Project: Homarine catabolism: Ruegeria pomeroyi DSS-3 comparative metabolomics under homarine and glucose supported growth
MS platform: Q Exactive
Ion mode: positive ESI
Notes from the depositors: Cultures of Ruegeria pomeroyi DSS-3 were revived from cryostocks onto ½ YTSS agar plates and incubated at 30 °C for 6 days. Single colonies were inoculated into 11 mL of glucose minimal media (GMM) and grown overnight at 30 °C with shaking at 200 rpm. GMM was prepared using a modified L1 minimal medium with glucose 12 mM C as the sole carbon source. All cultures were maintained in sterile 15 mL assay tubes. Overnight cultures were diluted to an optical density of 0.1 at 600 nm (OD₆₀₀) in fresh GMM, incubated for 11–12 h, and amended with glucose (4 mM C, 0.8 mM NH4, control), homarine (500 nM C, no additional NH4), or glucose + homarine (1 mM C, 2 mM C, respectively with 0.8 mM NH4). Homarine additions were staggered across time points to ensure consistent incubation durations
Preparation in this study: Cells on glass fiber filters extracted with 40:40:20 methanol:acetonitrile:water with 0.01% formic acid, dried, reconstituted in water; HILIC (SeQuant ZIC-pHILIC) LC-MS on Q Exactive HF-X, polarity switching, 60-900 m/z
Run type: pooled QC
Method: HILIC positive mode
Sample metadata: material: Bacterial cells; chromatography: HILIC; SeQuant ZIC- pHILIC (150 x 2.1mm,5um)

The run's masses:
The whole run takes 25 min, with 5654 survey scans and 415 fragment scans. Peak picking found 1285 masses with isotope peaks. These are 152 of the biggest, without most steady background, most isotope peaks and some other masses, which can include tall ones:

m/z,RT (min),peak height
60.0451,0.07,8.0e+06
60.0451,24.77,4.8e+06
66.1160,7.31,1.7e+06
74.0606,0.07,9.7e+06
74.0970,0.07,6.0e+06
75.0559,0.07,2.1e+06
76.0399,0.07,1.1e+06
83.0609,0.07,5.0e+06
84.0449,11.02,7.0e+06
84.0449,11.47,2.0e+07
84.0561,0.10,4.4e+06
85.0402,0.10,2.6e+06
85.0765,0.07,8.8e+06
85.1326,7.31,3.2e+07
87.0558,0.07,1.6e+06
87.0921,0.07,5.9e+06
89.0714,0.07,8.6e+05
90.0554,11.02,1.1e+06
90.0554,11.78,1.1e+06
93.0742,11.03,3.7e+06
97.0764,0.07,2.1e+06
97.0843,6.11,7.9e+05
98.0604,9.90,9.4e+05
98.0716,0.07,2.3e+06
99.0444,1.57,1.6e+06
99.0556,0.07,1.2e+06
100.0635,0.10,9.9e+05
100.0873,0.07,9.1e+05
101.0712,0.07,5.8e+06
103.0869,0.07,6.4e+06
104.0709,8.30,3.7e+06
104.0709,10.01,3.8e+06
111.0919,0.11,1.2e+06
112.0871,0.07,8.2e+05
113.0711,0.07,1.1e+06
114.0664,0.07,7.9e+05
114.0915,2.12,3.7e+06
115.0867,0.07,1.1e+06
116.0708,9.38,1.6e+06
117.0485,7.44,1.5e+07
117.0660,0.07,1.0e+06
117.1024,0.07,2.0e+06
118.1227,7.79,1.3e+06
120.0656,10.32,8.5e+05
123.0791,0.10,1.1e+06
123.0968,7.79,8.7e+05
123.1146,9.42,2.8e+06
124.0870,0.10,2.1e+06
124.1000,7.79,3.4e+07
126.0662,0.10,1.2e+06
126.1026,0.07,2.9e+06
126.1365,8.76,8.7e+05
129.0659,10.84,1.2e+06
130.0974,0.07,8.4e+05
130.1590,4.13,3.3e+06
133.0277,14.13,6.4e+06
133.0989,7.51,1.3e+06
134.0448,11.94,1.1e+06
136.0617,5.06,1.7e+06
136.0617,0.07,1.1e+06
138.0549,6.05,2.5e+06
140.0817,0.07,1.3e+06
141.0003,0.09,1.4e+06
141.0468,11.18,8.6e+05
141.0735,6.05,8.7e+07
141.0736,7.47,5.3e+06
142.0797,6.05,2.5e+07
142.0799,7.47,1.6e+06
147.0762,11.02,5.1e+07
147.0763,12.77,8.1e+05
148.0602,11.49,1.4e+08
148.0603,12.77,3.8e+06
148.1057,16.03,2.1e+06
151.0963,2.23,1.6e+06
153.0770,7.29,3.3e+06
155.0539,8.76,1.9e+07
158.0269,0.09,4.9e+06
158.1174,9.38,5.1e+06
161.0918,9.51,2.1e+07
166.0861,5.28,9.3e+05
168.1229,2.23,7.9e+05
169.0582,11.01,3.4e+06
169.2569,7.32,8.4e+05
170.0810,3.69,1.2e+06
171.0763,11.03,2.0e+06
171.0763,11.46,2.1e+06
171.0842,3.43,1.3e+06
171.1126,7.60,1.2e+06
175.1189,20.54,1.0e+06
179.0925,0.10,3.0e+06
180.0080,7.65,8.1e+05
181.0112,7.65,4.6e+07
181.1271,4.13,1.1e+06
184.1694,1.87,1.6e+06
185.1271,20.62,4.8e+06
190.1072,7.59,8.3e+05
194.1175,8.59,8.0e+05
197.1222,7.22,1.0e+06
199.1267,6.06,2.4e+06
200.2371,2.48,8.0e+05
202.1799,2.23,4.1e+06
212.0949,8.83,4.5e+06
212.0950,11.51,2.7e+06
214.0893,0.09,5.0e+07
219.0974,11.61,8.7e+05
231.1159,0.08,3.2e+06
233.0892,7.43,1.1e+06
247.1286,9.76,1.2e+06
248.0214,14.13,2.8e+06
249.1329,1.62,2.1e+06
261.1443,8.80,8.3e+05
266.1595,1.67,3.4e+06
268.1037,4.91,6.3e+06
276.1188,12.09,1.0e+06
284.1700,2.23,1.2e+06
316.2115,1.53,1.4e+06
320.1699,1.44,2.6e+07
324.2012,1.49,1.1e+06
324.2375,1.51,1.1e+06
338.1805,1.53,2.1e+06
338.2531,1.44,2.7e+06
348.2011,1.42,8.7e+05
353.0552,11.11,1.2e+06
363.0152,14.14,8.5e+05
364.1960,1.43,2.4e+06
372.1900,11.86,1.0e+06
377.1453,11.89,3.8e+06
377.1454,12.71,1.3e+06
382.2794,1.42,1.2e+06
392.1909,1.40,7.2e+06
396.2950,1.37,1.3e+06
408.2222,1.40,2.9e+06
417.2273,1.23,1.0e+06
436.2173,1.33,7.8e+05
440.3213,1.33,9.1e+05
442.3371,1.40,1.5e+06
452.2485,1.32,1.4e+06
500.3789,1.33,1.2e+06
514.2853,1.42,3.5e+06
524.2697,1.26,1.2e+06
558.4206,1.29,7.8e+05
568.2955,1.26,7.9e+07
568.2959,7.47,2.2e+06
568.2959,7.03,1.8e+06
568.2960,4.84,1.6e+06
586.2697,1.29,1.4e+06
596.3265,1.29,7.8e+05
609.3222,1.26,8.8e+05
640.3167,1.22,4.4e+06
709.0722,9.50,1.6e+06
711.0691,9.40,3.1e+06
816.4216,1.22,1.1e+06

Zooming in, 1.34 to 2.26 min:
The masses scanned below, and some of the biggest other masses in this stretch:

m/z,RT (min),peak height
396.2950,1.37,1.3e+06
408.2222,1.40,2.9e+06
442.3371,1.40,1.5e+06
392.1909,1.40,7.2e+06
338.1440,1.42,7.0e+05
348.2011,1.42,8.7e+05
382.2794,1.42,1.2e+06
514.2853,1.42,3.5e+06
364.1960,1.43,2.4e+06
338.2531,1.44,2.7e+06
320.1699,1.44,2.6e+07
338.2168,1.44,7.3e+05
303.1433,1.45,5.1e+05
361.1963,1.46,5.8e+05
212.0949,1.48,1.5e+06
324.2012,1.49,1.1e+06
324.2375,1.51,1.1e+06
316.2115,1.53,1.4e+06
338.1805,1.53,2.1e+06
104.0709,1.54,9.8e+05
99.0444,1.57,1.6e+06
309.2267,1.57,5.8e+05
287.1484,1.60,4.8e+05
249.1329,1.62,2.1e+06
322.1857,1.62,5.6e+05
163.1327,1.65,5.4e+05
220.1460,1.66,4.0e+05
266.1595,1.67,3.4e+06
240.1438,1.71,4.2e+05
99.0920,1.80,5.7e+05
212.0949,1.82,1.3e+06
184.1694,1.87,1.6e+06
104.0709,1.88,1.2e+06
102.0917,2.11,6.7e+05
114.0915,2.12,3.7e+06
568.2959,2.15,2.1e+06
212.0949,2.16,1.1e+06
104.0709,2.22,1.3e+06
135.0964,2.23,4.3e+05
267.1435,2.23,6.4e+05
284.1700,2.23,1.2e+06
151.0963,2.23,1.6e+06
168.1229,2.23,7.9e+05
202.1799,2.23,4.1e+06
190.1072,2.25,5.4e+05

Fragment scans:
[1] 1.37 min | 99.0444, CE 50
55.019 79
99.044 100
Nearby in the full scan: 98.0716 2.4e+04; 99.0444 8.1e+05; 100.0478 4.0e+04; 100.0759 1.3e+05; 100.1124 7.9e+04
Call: Tentative composition C5H7O2+. Possibly formed in the source. (p = 0.55).
Assigned peaks:
- m/z 55.019 C3H3O+ loss of C2H4O
- m/z 99.044 C5H7O2+ precursor

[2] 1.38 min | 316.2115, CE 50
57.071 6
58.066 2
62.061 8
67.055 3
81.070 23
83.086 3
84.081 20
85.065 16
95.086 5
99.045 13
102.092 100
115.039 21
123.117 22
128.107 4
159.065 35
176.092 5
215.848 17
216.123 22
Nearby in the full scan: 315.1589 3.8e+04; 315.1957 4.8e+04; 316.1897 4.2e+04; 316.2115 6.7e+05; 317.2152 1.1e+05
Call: [M+H]+ of C16H29NO5; best candidate, uncertain: COC(=O)CCC(=O)OCCN1C(C)(C)CC(O)CC1(C)C. (p = 0.54).
Chance of each structure for C16H29NO5 [M+H]+:
- COC(=O)CCC(=O)OCCN1C(C)(C)CC(O)CC1(C)C (0.54)
- CC1(C)CC(O)CC(C)(C)N1CCOC(=O)CCCC(=O)O (in silico) (0.04)
- none of these (0.42)
Assigned peaks:
- m/z 57.071 C4H9+
- m/z 62.061 C2H8NO+
- m/z 81.070 C6H9+
- m/z 84.081 C5H10N+
- m/z 85.065 C5H9O+
- m/z 95.086 C7H11+
- m/z 99.045 C5H7O2+
- m/z 102.092 C5H12NO+
- m/z 115.039 C5H7O3+
- m/z 123.117 C9H15+
- m/z 159.065 C7H11O4+
- m/z 176.092 C7H14NO4+
- m/z 216.123 C10H18NO4+

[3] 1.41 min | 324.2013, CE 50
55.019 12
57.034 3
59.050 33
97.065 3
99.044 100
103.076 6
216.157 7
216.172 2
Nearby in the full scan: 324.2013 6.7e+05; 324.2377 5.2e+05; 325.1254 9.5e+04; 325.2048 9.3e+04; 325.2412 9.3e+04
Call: Ion C14H30NO7+, likely [M+NH4]+ of C14H26O7; structure open. (p = 0.98).
Chance of each structure for C14H26O7 [M+NH4]+:
- C=CC(=O)OCCOCCOCCOCCOCCOC (0.38)
- none of these (0.62)
Assigned peaks:
- m/z 55.019 C3H3O+
- m/z 59.050 C3H7O+
- m/z 99.044 C5H7O2+
- m/z 103.076 C5H11O2+

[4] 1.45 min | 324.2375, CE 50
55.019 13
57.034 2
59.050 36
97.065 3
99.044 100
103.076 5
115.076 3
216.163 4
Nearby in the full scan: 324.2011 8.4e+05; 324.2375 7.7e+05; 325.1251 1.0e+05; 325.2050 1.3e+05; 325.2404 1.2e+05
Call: Ion C15H34NO6+, likely [M+NH4]+ of C15H30O6; structure open. (p = 0.92).
Assigned peaks:
- m/z 55.019 C3H3O+
- m/z 59.050 C3H7O+
- m/z 99.044 C5H7O2+
- m/z 103.076 C5H11O2+

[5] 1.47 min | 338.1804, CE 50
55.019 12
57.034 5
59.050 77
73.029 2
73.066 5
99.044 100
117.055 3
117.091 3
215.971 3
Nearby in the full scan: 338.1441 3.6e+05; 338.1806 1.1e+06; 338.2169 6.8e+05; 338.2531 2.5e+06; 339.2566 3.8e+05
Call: Ion C14H28NO8+, likely [M+NH4]+ of C14H24O8; structure open. (p = 0.97).
Assigned peaks:
- m/z 55.019 C3H3O+
- m/z 57.034 C3H5O+
- m/z 59.050 C3H7O+
- m/z 73.066 C4H9O+
- m/z 99.044 C5H7O2+

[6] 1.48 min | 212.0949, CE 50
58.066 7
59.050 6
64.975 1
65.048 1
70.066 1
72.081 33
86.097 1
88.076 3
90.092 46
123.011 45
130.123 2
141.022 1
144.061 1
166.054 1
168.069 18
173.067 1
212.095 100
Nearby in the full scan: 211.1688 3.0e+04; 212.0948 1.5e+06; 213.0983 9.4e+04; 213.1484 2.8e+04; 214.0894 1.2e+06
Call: Composition C7H18NO4S+; not identified further. (p = 1.00). Class: Organic sulfonic acids and derivatives.
Assigned peaks:
- m/z 58.066 C3H8N+
- m/z 59.050 C3H7O+
- m/z 72.081 C4H10N+
- m/z 88.076 C4H10NO+
- m/z 90.092 C4H12NO+
- m/z 123.011 C3H7O3S+ loss of C4H11NO
- m/z 168.069 C5H14NO3S+ loss of C2H4O
- m/z 212.095 C7H18NO4S+ precursor

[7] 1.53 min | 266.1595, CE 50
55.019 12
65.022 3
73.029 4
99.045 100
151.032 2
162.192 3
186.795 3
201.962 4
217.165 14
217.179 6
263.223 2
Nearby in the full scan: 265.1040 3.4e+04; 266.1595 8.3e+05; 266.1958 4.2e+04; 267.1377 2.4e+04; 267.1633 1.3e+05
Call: Tentative composition C11H24NO6+. This scan alone may not settle the call. (p = 0.83).
Chance of each structure for C11H20O6 [M+NH4]+:
- 2-[2-[2-(2-hydroxyethoxy)ethoxy]ethoxy]ethyl prop-2-enoate, C=CC(=O)OCCOCCOCCOCCO (0.16)
- none of these (0.84)
Assigned peaks:
- m/z 55.019 C3H3O+
- m/z 99.045 C5H7O2+

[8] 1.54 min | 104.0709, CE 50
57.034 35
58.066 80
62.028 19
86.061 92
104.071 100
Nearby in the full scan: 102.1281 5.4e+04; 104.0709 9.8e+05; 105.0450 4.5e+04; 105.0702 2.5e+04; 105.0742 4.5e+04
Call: [M+H]+ of C4H9NO2; a weak lead is 3-aminoisobutanoic acid, CC(CN)C(=O)O or something close to it. (p = 0.57).
Chance of each structure for C4H9NO2 [M+H]+:
- 3-aminoisobutanoic acid, CC(CN)C(=O)O (0.34)
- none of these (0.66)
Assigned peaks:
- m/z 57.034 C3H5O+ loss of CH5NO
- m/z 58.066 C3H8N+ loss of CH2O2
- m/z 86.061 C4H8NO+ loss of H2O
- m/z 104.071 C4H10NO2+ precursor

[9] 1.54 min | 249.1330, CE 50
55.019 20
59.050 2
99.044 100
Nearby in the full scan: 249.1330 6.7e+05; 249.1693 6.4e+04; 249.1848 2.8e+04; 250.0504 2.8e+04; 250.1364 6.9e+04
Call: Ion C11H21O6+, likely [M+H]+ of C11H20O6; structure open. (p = 0.99).
Chance of each structure for C11H20O6 [M+H]+:
- 2-[2-[2-(2-hydroxyethoxy)ethoxy]ethoxy]ethyl prop-2-enoate, C=CC(=O)OCCOCCOCCOCCO (0.49)
- C=CC(=O)OCCOC(C)C(CO)(CO)CO (0.07)
- none of these (0.44)
Assigned peaks:
- m/z 55.019 C3H3O+
- m/z 99.044 C5H7O2+

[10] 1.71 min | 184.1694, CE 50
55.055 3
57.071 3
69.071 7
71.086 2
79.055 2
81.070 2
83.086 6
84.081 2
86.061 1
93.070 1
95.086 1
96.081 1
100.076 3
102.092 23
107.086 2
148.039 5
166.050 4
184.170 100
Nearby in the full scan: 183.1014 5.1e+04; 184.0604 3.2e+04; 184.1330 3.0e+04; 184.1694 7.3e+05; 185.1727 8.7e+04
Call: Tentative composition C11H22NO+. (p = 0.71).
Assigned peaks:
- m/z 55.055 C4H7+
- m/z 57.071 C4H9+
- m/z 69.071 C5H9+
- m/z 71.086 C5H11+
- m/z 79.055 C6H7+
- m/z 81.070 C6H9+
- m/z 83.086 C6H11+
- m/z 84.081 C5H10N+
- m/z 86.061 C4H8NO+ loss of C7H14
- m/z 93.070 C7H9+
- m/z 95.086 C7H11+ loss of C4H11NO
- m/z 96.081 C6H10N+ loss of C5H12O
- m/z 100.076 C5H10NO+ loss of C6H12
- m/z 102.092 C5H12NO+ loss of C6H10
- m/z 107.086 C8H11+
- m/z 184.170 C11H22NO+ precursor

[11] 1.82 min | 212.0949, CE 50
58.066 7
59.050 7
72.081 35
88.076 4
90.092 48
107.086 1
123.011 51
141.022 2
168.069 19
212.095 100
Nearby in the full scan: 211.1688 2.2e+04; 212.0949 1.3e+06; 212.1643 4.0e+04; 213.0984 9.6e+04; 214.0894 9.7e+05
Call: Composition C7H18NO4S+; not identified further. (p = 1.00). Class: Organic sulfonic acids and derivatives.
Assigned peaks:
- m/z 58.066 C3H8N+
- m/z 59.050 C3H7O+
- m/z 72.081 C4H10N+
- m/z 88.076 C4H10NO+
- m/z 90.092 C4H12NO+
- m/z 123.011 C3H7O3S+ loss of C4H11NO
- m/z 168.069 C5H14NO3S+ loss of C2H4O
- m/z 212.095 C7H18NO4S+ precursor

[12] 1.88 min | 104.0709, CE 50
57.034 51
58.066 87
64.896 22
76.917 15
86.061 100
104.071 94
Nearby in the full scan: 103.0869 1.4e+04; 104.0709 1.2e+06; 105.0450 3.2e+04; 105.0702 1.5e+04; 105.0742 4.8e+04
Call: [M+H]+ of C4H9NO2; a weak lead is 3-aminoisobutanoic acid, CC(CN)C(=O)O or something close to it. (p = 0.56).
Chance of each structure for C4H9NO2 [M+H]+:
- 3-aminoisobutanoic acid, CC(CN)C(=O)O (0.34)
- none of these (0.66)
Assigned peaks:
- m/z 57.034 C3H5O+ loss of CH5NO
- m/z 58.066 C3H8N+ loss of CH2O2
- m/z 86.061 C4H8NO+ loss of H2O
- m/z 104.071 C4H10NO2+ precursor

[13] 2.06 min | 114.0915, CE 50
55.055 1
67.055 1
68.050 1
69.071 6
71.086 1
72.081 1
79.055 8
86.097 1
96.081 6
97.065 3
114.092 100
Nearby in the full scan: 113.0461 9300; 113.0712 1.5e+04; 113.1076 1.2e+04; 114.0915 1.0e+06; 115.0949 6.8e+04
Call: Caprolactam, C6H11NO, [M+H]+, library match (level 2). SMILES O=C1CCCCCN1. Class: Lactams.
Assigned peaks:
- m/z 67.055 C5H7+ loss of CH5NO
- m/z 68.050 C4H6N+ loss of C2H6O
- m/z 69.071 C5H9+ loss of CH3NO
- m/z 71.086 C5H11+ loss of HNCO
- m/z 72.081 C4H10N+ loss of C2H2O
- m/z 79.055 C6H7+ loss of H2O + NH3
- m/z 86.097 C5H12N+ loss of CO
- m/z 96.081 C6H10N+ loss of H2O
- m/z 97.065 C6H9O+ loss of NH3
- m/z 114.092 C6H12NO+ precursor

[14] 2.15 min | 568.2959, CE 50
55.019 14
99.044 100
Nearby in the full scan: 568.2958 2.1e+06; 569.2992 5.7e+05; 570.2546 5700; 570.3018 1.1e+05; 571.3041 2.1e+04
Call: Ion C25H46NO13+, likely [M+NH4]+ of C25H42O13; structure open. (p = 0.86).
Assigned peaks:
- m/z 55.019 C3H3O+
- m/z 99.044 C5H7O2+

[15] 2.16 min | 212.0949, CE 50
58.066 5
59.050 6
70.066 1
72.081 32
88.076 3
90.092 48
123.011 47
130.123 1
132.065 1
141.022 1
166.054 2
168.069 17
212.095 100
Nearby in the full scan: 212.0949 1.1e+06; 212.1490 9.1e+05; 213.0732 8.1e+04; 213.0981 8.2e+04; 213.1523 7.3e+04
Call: Composition C7H18NO4S+; not identified further. (p = 1.00). Class: Organic sulfonic acids and derivatives.
Assigned peaks:
- m/z 58.066 C3H8N+
- m/z 59.050 C3H7O+
- m/z 72.081 C4H10N+
- m/z 88.076 C4H10NO+
- m/z 90.092 C4H12NO+
- m/z 123.011 C3H7O3S+ loss of C4H11NO
- m/z 168.069 C5H14NO3S+ loss of C2H4O
- m/z 212.095 C7H18NO4S+ precursor

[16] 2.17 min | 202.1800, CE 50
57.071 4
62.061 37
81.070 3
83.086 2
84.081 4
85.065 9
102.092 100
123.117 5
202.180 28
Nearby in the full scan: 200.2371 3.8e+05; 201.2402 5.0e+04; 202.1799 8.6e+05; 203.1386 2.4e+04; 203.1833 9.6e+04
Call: Neutral formula C11H23NO2 ([M+H]+); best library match 4-Hydroxy-1-(2-hydroxyethyl)-2,2,6,6-tetramethylpiperidine, SMILES C1(C)(C)CC(O)CC(C)(C)N1CCO.
Assigned peaks:
- m/z 62.061 C2H8NO+
- m/z 81.070 C6H9+
- m/z 83.086 C6H11+
- m/z 84.081 C5H10N+ tetrahydropyridinium (piperidine type)
- m/z 85.065 C5H9O+
- m/z 102.092 C5H12NO+
- m/z 123.117 C9H15+
- m/z 202.180 C11H24NO2+ precursor

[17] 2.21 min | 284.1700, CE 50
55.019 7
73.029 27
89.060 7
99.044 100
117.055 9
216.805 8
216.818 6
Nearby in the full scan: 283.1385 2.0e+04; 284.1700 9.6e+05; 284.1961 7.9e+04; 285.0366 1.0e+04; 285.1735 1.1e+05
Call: Composition C11H26NO7+; not identified further. (p = 1.00).
Assigned peaks:
- m/z 55.019 C3H3O+
- m/z 73.029 C3H5O2+
- m/z 89.060 C4H9O2+
- m/z 99.044 C5H7O2+
- m/z 117.055 C5H9O3+

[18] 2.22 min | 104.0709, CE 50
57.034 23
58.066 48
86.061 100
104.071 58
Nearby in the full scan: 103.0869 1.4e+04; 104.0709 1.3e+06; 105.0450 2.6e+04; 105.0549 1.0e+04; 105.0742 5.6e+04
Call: [M+H]+ of C4H9NO2; a weak lead is 3-aminoisobutanoic acid, CC(CN)C(=O)O or something close to it. (p = 0.56).
Chance of each structure for C4H9NO2 [M+H]+:
- 3-aminoisobutanoic acid, CC(CN)C(=O)O (0.34)
- none of these (0.66)
Assigned peaks:
- m/z 57.034 C3H5O+ loss of CH5NO
- m/z 58.066 C3H8N+ loss of CH2O2
- m/z 86.061 C4H8NO+ loss of H2O
- m/z 104.071 C4H10NO2+ precursor

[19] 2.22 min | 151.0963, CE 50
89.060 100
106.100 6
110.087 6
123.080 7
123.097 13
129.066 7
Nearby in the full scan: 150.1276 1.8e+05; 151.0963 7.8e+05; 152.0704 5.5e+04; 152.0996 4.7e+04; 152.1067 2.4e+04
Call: Ion C6H15O4+, likely [M+H]+ of C6H14O4; structure open. (p = 0.70).
Chance of each structure for C6H14O4 [M+H]+:
- Triethylene glycol, OCCOCCOCCO (0.41)
- none of these (0.59)
Assigned peaks:
- m/z 89.060 C4H9O2+ loss of C2H6O2

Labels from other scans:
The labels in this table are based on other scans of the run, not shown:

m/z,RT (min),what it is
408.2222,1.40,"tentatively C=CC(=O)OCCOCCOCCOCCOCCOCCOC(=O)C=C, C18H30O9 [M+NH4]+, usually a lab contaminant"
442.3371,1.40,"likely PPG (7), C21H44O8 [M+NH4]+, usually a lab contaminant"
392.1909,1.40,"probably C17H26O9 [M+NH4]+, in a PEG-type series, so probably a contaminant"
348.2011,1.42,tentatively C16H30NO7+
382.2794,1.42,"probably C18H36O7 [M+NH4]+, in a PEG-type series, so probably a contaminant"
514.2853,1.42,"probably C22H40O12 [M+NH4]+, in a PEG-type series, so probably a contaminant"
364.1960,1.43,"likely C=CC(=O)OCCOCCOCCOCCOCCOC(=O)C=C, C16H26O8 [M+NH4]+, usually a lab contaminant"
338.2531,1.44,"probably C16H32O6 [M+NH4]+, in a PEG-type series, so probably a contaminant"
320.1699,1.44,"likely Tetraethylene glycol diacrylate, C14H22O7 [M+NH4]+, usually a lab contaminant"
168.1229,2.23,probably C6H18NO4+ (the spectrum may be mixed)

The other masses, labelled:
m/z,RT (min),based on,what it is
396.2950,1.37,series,"likely a PEG-type polymer or detergent, one of a series with steps of C2H4O"
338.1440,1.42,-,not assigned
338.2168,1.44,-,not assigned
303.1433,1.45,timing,"probably [M+H]+ of the molecule that gives 320.1699 (likely Tetraethylene glycol diacrylate), usually a lab contaminant"
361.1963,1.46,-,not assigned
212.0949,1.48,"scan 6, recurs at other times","C7H18NO4S+ (perhaps background, or a peak's tail)"
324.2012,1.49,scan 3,probably C14H26O7 [M+NH4]+
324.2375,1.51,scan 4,"probably C15H30O6 [M+NH4]+, in a PEG-type series, so probably a contaminant"
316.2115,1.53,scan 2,"tentatively COC(=O)CCC(=O)OCCN1C(C)(C)CC(O)CC1(C)C, C16H29NO5 [M+H]+, usually a lab contaminant"
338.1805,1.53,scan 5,"probably C14H24O8 [M+NH4]+, in a PEG-type series, so probably a contaminant"
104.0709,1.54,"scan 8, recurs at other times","tentatively 3-aminoisobutanoic acid or an isomer, C4H9NO2 [M+H]+ (perhaps background, or a peak's tail)"
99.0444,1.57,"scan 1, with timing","C5H7O2+, probably an in-source fragment of the molecule that gives 316.2115 (tentatively COC(=O)CCC(=O)OCCN1C(C)(C)CC(O)CC1(C)C), usually a lab contaminant"
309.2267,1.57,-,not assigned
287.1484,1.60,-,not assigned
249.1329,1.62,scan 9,probably C11H20O6 [M+H]+
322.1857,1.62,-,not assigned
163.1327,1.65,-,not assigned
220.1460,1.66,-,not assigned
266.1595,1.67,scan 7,"tentatively C11H24NO6+, in a PEG-type series, so probably a contaminant"
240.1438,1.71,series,"likely a PEG-type polymer or detergent, one of a series with steps of C2H4O"
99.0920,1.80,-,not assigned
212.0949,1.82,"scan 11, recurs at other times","C7H18NO4S+ (perhaps background, or a peak's tail)"
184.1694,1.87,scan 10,tentatively C11H22NO+
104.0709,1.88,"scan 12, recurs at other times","tentatively 3-aminoisobutanoic acid or an isomer, C4H9NO2 [M+H]+ (perhaps background, or a peak's tail)"
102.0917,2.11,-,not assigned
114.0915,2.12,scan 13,"putatively Caprolactam, C6H11NO [M+H]+, usually a lab contaminant"
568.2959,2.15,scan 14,probably C25H42O13 [M+NH4]+
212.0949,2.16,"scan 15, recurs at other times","C7H18NO4S+ (perhaps background, or a peak's tail)"
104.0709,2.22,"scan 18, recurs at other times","tentatively 3-aminoisobutanoic acid or an isomer, C4H9NO2 [M+H]+ (perhaps background, or a peak's tail)"
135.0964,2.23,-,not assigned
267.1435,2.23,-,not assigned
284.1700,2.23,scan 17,"C11H26NO7+, in a PEG-type series, so probably a contaminant"
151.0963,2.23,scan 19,probably C6H14O4 [M+H]+
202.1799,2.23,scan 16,"putatively 4-Hydroxy-1-(2-hydroxyethyl)-2,2,6,6-tetramethylpiperidine, C11H23NO2 [M+H]+, usually a lab contaminant"
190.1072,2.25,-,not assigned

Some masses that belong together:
- At 1.44 min, 2 masses probably come from one molecule, likely Tetraethylene glycol diacrylate (C14H22O7), usually a lab contaminant: 320.1699 [M+NH4]+ and 303.1433 [M+H]+.
- At 1.53 min, 2 masses probably come from one molecule, tentatively COC(=O)CCC(=O)OCCN1C(C)(C)CC(O)CC1(C)C (C16H29NO5), usually a lab contaminant: 316.2115 [M+H]+ and 99.0444 fragment.